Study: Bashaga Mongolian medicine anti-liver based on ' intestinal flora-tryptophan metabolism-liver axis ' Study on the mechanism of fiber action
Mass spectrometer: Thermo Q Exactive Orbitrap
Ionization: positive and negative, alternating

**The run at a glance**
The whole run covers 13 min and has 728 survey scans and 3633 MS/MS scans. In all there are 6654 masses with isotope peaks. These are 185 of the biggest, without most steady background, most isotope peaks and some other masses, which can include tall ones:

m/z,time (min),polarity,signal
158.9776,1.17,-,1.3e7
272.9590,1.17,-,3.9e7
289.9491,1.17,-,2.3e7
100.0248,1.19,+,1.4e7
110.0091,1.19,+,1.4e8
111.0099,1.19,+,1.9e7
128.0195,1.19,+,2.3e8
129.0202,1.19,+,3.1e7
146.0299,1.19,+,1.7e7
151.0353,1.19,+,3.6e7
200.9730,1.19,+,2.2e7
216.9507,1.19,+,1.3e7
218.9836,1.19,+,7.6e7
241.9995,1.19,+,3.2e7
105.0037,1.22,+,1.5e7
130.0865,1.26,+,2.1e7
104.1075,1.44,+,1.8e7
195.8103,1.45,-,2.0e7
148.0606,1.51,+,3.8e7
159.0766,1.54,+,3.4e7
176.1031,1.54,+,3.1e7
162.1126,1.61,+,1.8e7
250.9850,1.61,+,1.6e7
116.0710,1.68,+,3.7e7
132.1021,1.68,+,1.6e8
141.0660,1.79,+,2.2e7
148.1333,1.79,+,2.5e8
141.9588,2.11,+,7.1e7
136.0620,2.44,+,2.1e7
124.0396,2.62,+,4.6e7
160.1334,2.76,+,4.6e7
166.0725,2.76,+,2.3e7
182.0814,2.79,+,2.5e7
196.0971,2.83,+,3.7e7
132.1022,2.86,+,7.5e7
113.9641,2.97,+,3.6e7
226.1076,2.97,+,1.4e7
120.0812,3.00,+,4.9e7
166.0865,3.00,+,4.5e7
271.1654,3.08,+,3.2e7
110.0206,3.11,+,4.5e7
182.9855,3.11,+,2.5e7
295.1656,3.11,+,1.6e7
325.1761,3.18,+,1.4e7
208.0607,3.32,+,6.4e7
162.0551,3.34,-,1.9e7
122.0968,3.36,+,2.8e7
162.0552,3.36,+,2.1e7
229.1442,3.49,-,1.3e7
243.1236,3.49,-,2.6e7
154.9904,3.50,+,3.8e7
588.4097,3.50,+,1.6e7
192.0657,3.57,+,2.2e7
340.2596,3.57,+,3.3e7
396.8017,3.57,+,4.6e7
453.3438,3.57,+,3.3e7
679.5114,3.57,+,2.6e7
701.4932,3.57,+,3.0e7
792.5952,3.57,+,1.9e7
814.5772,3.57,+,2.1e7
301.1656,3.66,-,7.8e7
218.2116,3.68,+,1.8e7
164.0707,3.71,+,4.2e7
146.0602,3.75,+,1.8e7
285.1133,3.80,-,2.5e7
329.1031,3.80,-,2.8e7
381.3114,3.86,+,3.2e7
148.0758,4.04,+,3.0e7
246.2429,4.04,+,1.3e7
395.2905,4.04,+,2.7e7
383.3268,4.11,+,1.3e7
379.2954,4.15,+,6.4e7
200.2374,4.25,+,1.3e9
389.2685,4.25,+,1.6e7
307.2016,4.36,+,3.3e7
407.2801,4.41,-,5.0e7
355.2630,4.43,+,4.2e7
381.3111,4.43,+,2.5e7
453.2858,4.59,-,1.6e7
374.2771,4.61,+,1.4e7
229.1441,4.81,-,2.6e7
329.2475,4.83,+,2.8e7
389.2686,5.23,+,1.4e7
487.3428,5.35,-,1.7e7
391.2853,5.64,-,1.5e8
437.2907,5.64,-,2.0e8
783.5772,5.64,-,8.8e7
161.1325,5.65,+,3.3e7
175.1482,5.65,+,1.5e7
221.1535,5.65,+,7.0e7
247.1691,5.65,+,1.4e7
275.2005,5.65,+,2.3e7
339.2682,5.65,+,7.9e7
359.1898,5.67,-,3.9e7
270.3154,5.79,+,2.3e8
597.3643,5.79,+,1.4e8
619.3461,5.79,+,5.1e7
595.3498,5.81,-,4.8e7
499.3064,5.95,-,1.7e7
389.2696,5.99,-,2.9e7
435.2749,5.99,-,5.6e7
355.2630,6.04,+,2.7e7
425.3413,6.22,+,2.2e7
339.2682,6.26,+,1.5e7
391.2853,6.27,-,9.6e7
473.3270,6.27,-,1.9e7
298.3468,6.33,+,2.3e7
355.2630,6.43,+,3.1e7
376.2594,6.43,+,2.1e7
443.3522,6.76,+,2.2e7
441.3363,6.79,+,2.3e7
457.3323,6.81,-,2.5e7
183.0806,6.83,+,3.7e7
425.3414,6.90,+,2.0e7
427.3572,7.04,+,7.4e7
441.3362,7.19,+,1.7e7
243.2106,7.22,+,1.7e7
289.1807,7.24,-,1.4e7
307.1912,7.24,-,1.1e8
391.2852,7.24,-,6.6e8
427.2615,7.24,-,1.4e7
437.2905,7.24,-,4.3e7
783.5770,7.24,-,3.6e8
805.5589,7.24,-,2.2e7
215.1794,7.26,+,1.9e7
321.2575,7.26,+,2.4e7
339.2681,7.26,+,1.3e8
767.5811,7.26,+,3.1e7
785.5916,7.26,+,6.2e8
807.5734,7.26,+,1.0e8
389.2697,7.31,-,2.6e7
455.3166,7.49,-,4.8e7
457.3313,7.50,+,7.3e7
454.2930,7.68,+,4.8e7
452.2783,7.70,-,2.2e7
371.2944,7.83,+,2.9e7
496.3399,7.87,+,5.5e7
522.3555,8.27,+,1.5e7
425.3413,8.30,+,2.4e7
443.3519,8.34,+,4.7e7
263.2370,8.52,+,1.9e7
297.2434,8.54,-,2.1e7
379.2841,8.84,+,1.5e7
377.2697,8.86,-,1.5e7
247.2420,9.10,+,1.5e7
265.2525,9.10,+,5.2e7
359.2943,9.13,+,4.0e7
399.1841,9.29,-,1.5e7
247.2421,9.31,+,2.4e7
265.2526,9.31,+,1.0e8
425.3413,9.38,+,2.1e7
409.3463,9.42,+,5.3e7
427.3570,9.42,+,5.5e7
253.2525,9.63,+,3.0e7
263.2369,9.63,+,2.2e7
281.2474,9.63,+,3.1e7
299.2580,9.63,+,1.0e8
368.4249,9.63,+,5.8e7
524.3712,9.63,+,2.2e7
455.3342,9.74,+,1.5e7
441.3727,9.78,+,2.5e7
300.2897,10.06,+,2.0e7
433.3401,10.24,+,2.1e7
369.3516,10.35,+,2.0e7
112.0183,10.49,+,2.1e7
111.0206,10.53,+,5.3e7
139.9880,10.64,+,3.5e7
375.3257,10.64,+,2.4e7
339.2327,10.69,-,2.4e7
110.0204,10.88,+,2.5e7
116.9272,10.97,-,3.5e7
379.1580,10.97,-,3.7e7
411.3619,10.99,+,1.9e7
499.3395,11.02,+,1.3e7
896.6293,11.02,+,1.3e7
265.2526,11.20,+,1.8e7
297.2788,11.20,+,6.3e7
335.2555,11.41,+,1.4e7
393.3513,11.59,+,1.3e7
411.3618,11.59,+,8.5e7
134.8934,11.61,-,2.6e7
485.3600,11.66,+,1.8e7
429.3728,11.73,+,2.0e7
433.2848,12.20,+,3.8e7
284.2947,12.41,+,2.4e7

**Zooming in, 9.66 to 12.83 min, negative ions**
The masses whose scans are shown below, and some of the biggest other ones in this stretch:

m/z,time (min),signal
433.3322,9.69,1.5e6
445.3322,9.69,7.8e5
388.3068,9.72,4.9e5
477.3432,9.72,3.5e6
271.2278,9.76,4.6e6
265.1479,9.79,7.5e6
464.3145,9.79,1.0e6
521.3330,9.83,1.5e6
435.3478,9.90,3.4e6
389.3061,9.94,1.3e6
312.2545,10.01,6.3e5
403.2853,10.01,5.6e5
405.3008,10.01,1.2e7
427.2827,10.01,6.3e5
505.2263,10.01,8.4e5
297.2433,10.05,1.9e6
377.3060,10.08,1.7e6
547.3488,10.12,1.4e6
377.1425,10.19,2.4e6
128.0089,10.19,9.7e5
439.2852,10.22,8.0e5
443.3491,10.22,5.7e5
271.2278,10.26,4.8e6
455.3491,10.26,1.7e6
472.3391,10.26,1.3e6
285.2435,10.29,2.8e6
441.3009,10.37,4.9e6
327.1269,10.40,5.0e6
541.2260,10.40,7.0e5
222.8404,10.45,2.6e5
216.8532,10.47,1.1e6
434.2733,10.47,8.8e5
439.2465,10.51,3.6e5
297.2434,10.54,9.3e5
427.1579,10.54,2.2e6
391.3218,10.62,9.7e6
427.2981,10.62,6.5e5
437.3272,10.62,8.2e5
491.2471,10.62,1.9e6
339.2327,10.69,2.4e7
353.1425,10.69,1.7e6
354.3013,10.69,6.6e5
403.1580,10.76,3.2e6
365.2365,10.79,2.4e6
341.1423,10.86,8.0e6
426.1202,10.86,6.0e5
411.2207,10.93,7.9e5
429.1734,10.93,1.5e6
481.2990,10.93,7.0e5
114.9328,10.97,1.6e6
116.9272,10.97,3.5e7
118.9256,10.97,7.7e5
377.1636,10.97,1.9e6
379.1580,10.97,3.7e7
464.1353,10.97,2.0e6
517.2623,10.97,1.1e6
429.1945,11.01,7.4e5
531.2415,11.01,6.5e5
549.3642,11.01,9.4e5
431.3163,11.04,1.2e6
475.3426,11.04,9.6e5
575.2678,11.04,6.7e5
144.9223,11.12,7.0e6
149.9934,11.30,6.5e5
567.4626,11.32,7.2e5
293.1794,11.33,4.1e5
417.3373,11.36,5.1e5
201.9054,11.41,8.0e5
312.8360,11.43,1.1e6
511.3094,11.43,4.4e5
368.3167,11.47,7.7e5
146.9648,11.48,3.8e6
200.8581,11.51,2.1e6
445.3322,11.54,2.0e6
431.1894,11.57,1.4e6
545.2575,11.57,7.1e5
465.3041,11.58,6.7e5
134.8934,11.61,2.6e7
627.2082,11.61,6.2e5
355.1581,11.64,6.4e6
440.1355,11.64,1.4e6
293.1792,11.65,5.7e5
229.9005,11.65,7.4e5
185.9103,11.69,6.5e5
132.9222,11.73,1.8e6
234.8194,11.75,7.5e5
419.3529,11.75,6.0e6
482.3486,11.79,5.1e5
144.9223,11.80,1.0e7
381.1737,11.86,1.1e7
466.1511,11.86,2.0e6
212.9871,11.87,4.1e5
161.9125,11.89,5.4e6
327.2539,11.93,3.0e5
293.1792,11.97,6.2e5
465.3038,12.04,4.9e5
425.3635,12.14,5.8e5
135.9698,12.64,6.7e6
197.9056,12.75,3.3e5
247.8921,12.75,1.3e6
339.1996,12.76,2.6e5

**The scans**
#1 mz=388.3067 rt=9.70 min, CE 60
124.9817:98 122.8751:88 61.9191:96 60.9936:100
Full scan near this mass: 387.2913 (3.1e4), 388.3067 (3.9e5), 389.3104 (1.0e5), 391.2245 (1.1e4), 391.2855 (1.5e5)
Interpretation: Ion formula probably C21H42NO5-. Much of the strong signal is not assigned to this ion.

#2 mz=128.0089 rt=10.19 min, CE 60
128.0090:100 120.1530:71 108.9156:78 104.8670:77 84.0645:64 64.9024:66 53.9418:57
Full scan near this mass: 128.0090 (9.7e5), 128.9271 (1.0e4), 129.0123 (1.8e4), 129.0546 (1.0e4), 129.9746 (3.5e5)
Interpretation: Reads as inorganic or metal-containing ion. Estimated probability 0.65.

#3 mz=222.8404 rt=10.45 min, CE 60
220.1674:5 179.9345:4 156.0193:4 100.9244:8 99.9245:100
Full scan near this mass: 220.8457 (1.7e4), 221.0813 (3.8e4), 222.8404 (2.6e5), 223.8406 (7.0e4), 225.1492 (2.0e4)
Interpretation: Reads as inorganic or metal-containing ion. Estimated probability 0.65.

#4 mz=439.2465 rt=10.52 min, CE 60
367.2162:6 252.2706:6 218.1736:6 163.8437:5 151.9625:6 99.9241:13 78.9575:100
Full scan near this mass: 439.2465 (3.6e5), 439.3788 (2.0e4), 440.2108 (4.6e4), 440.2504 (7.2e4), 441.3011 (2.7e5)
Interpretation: Ion formula probably C20H40O8P-. Much of the strong signal is not assigned to this ion.

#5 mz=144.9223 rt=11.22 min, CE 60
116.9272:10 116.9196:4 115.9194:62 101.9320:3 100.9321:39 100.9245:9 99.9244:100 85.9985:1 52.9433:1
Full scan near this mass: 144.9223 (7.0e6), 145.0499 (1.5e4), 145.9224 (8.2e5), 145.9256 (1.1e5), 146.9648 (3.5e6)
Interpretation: Reads as inorganic or metal-containing ion. Estimated probability 0.80.

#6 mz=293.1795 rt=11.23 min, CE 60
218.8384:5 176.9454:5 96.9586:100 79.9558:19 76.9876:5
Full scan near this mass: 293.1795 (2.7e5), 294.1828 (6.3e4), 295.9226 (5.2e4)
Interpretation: Ion formula probably C14H29O4S-. Much of the strong signal is not assigned to this ion.

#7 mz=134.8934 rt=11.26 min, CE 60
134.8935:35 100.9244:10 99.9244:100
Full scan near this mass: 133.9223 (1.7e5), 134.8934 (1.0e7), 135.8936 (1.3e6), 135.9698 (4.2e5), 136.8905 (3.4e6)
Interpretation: Reads as inorganic or metal-containing ion. A better scan would help confirm this. Estimated probability 0.78.

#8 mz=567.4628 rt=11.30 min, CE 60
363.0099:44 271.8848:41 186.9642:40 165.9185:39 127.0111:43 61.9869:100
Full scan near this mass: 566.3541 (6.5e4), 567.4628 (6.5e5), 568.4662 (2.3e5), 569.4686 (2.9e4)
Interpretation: Ion formula probably C34H63O6-. A better scan would help confirm this. Much of the strong signal is not assigned to this ion.

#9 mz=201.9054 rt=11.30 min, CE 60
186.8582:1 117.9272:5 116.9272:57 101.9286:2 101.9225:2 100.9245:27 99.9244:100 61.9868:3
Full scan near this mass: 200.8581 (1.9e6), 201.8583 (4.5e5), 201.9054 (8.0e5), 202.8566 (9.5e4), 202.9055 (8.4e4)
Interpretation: Reads as inorganic or metal-containing ion. Estimated probability 0.80.

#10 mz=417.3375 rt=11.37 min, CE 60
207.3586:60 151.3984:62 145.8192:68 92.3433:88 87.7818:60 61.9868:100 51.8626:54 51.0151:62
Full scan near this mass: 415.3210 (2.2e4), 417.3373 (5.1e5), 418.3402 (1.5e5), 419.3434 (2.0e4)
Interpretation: Ion formula probably C27H45O3-. Much of the strong signal is not assigned to this ion.

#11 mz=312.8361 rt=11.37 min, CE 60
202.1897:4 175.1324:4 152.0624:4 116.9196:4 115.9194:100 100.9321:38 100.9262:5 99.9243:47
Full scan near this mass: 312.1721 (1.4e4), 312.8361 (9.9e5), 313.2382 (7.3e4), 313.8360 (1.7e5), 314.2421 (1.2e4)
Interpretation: Reads as inorganic or metal-containing ion. Estimated probability 0.80.

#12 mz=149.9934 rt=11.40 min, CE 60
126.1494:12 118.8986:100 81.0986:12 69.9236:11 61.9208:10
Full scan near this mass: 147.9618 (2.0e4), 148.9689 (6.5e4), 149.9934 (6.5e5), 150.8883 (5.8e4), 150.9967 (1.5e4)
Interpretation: Reads as inorganic or metal-containing ion. Estimated probability 0.65.

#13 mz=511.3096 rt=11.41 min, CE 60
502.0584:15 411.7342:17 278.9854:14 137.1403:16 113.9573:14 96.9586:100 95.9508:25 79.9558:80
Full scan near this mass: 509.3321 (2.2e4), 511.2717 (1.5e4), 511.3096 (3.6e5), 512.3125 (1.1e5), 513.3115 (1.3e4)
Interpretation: The ion is C28H47O6S-. This ion alone may not settle the call. Much of the strong signal is not assigned to this ion.

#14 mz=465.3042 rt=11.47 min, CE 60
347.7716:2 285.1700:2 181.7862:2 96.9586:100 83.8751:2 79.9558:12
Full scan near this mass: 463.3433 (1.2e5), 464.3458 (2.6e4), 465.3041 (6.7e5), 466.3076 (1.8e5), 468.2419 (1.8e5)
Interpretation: Tentatively cholesterol sulfate, CC(C)CCCC(C)C1CCC2C3CC=C4CC(OS(=O)(=O)O)CCC4(C)C3CCC12C (C27H46O4S, [M-H]-).

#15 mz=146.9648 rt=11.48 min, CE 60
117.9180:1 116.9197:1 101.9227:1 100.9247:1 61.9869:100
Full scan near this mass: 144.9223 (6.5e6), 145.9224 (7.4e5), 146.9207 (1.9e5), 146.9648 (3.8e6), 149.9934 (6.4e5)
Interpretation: Reads as inorganic or metal-containing ion. Estimated probability 0.65.

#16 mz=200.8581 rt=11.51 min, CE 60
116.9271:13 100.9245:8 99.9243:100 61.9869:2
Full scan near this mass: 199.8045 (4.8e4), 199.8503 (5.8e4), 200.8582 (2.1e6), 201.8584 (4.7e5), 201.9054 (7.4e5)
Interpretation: Reads as inorganic or metal-containing ion. Estimated probability 0.80.

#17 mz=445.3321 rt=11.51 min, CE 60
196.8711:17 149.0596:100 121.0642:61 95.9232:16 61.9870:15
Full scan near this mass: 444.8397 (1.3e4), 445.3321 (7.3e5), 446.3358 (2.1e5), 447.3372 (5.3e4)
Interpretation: Ion formula probably C28H45O4-. A better scan would help confirm this. Much of the strong signal is not assigned to this ion.

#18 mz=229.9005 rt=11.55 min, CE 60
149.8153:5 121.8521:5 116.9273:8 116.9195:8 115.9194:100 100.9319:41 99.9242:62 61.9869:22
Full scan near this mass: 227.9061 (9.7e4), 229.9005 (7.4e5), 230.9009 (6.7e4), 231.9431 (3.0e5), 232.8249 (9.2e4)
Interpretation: Reads as inorganic or metal-containing ion. Estimated probability 0.80.

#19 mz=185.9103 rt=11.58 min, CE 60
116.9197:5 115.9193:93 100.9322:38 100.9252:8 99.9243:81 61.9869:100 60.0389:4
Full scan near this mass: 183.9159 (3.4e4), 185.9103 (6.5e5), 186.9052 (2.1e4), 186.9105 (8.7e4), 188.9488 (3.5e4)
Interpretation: Reads as inorganic or metal-containing ion. Estimated probability 0.80.

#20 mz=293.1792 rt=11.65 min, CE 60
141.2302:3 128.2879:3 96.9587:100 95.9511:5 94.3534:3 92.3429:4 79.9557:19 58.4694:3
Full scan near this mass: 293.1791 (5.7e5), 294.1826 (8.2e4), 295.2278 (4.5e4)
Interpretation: The ion is C14H29O4S-. A better scan would help confirm this.

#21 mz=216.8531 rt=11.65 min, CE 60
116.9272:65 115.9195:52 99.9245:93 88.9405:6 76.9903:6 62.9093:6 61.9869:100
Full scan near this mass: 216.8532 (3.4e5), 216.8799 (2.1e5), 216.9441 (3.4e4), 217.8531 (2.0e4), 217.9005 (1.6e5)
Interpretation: Reads as inorganic or metal-containing ion. Estimated probability 0.80.

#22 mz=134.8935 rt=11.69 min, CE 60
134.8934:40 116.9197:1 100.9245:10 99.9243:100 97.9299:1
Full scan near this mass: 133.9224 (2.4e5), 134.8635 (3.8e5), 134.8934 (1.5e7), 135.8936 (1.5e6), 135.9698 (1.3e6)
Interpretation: Reads as inorganic or metal-containing ion. Estimated probability 0.80.

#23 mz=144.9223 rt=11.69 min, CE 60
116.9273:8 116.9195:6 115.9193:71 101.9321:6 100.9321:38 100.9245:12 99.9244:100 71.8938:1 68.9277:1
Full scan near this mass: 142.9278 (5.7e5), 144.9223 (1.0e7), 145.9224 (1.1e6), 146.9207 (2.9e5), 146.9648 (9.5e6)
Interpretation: Reads as inorganic or metal-containing ion. Estimated probability 0.80.

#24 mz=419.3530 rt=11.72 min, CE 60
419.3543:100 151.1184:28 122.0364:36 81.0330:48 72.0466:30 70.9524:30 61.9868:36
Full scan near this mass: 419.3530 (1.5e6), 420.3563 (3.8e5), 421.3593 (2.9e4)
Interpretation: Ion formula probably C27H47O3-. Much of the strong signal is not assigned to this ion.

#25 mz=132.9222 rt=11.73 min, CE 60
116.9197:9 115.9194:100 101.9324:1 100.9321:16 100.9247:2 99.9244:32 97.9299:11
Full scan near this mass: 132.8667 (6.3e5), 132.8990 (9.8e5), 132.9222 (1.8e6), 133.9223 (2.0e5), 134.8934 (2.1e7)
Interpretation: Reads as inorganic or metal-containing ion. Estimated probability 0.80.

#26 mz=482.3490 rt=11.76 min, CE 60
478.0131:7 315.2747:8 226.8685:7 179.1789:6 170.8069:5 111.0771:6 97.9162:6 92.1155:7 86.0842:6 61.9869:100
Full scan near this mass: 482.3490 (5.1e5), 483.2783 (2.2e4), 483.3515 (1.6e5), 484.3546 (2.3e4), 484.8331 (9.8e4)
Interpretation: Ion formula probably C27H48NO6-. A better scan would help confirm this. Much of the strong signal is not assigned to this ion.

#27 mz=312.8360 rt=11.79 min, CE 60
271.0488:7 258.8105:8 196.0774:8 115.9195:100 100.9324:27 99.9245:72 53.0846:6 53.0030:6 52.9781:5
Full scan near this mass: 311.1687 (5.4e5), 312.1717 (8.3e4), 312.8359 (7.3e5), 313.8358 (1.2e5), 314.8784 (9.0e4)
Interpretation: Reads as inorganic or metal-containing ion. Estimated probability 0.80.

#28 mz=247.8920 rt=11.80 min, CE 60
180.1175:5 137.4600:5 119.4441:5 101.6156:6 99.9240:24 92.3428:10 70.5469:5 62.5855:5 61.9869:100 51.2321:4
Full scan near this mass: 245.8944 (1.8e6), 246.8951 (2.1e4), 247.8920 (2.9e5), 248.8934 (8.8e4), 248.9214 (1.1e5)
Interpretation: Reads as inorganic or metal-containing ion. A better scan would help confirm this. Estimated probability 0.78.

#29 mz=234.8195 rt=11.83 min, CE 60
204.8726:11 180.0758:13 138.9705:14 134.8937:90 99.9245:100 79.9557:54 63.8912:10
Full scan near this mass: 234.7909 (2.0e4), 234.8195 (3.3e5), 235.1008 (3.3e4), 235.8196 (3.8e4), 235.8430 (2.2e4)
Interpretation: Reads as inorganic or metal-containing ion. A better scan would help confirm this. Estimated probability 0.78.

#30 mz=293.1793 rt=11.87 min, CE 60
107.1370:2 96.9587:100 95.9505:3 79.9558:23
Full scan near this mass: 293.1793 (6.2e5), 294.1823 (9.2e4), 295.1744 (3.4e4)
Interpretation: The ion is C14H29O4S-. A better scan would help confirm this.

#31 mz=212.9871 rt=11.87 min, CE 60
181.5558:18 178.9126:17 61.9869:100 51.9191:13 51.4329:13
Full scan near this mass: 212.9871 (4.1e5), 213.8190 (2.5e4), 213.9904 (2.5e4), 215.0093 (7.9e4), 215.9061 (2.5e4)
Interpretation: Reads as inorganic or metal-containing ion. A better scan would help confirm this. Estimated probability 0.78.

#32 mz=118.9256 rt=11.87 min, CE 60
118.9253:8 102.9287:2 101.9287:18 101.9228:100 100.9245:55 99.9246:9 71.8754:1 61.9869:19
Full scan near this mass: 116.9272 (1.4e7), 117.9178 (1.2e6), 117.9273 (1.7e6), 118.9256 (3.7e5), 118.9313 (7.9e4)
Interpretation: Reads as inorganic or metal-containing ion. Estimated probability 0.80.

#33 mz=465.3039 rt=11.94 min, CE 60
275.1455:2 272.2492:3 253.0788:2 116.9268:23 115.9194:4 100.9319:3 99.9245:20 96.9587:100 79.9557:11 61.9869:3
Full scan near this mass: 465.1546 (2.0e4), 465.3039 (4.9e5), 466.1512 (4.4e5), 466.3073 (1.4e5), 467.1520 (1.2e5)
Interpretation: Ion formula probably C27H45O4S-.

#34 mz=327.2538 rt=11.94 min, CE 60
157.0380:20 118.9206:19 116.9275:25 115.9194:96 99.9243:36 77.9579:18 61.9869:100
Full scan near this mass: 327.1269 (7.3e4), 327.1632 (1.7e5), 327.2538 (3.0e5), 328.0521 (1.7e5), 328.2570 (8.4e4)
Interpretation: Ion formula probably C19H35O4-. Much of the strong signal is not assigned to this ion. The spectrum may be mixed.

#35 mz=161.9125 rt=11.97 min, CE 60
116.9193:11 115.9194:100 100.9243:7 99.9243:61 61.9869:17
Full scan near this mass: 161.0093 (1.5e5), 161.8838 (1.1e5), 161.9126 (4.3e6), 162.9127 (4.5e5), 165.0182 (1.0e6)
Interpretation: Reads as inorganic or metal-containing ion. Estimated probability 0.80.

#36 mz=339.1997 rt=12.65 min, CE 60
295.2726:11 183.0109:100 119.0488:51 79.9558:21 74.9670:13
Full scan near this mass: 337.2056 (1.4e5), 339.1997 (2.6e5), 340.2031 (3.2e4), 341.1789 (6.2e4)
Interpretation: Ion formula probably C19H31O3S-.

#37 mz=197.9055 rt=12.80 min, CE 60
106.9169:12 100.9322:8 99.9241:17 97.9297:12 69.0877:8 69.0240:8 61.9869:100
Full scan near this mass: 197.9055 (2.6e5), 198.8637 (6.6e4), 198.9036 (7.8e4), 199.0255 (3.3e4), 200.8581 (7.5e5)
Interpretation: Reads as inorganic or metal-containing ion. Estimated probability 0.80.

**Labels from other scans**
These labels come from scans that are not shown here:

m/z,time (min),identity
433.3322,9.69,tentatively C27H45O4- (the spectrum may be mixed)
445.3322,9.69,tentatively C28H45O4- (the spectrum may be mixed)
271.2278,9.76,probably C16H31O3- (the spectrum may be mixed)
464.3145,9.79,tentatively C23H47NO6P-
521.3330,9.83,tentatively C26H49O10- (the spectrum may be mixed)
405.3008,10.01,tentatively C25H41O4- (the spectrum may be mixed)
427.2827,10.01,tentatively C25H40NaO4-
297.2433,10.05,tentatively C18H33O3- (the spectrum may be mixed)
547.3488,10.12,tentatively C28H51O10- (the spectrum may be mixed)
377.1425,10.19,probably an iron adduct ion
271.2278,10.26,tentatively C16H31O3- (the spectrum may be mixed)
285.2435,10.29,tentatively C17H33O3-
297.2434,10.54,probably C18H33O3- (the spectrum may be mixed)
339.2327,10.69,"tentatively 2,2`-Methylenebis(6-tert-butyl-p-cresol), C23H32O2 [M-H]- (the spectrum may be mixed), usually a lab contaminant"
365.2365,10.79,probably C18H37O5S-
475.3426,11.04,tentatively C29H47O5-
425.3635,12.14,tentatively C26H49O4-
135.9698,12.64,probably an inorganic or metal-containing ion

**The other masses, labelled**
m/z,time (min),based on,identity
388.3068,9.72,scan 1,tentatively C21H42NO5- (the spectrum may be mixed)
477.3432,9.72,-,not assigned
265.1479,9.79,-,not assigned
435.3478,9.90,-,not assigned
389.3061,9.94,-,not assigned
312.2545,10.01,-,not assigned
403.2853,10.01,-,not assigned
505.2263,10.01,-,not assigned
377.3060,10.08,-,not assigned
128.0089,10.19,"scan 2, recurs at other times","probably an inorganic or metal-containing ion (perhaps background, or a peak's tail)"
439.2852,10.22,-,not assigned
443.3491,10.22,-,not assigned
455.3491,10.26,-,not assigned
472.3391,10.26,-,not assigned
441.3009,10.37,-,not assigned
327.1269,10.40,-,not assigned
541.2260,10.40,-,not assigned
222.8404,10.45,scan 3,probably an inorganic or metal-containing ion
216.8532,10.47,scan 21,probably an inorganic or metal-containing ion
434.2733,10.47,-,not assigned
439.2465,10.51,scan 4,tentatively C20H40O8P- (the spectrum may be mixed)
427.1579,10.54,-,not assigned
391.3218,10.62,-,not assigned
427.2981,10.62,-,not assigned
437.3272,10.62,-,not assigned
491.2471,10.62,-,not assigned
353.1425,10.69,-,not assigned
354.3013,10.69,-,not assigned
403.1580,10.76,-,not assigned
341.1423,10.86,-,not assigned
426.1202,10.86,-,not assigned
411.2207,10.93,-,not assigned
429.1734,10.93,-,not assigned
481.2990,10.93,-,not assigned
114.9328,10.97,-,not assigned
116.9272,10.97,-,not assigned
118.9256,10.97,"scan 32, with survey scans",probably an isotope peak of 116.9272
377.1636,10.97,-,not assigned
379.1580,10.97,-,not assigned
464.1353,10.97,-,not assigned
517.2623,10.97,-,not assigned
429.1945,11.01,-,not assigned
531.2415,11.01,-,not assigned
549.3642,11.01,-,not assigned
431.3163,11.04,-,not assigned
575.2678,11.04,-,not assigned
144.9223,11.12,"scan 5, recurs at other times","probably an inorganic or metal-containing ion (perhaps background, or a peak's tail)"
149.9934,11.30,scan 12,probably an inorganic or metal-containing ion
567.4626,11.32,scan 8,tentatively C34H63O6- (the spectrum may be mixed)
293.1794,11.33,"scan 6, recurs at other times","tentatively C14H29O4S- (the spectrum may be mixed) (perhaps background, or a peak's tail)"
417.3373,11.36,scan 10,tentatively C27H45O3- (the spectrum may be mixed)
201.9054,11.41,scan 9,probably an inorganic or metal-containing ion
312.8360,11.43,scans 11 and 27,probably an inorganic or metal-containing ion
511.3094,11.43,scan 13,probably C28H47O6S- (the spectrum may be mixed)
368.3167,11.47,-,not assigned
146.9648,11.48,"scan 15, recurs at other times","probably an inorganic or metal-containing ion (perhaps background, or a peak's tail)"
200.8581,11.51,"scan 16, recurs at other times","probably an inorganic or metal-containing ion (perhaps background, or a peak's tail)"
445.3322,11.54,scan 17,tentatively C28H45O4- (the spectrum may be mixed)
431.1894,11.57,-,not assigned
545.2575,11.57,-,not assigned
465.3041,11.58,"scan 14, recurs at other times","tentatively cholesterol sulfate, C27H46O4S [M-H]- (perhaps background, or a peak's tail)"
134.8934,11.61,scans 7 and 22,probably an inorganic or metal-containing ion
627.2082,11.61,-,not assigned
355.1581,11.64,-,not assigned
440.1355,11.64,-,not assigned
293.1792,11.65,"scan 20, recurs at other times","probably C14H29O4S- (perhaps background, or a peak's tail)"
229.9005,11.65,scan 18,probably an inorganic or metal-containing ion
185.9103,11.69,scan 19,probably an inorganic or metal-containing ion
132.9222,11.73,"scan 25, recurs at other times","probably an inorganic or metal-containing ion (perhaps background, or a peak's tail)"
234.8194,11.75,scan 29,probably an inorganic or metal-containing ion
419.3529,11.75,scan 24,tentatively C27H47O3- (the spectrum may be mixed)
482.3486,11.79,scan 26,tentatively C27H48NO6- (the spectrum may be mixed)
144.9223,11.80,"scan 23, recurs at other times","probably an inorganic or metal-containing ion (perhaps background, or a peak's tail)"
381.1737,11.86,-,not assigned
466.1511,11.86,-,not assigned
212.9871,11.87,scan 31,probably an inorganic or metal-containing ion
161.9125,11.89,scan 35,probably an inorganic or metal-containing ion
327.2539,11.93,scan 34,tentatively C19H35O4- (the spectrum may be mixed)
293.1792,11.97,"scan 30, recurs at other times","probably C14H29O4S- (perhaps background, or a peak's tail)"
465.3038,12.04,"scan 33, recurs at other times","tentatively C27H45O4S- (perhaps background, or a peak's tail)"
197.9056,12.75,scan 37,probably an inorganic or metal-containing ion
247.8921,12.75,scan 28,probably an inorganic or metal-containing ion
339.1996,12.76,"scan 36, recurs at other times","tentatively C19H31O3S- (perhaps background, or a peak's tail)"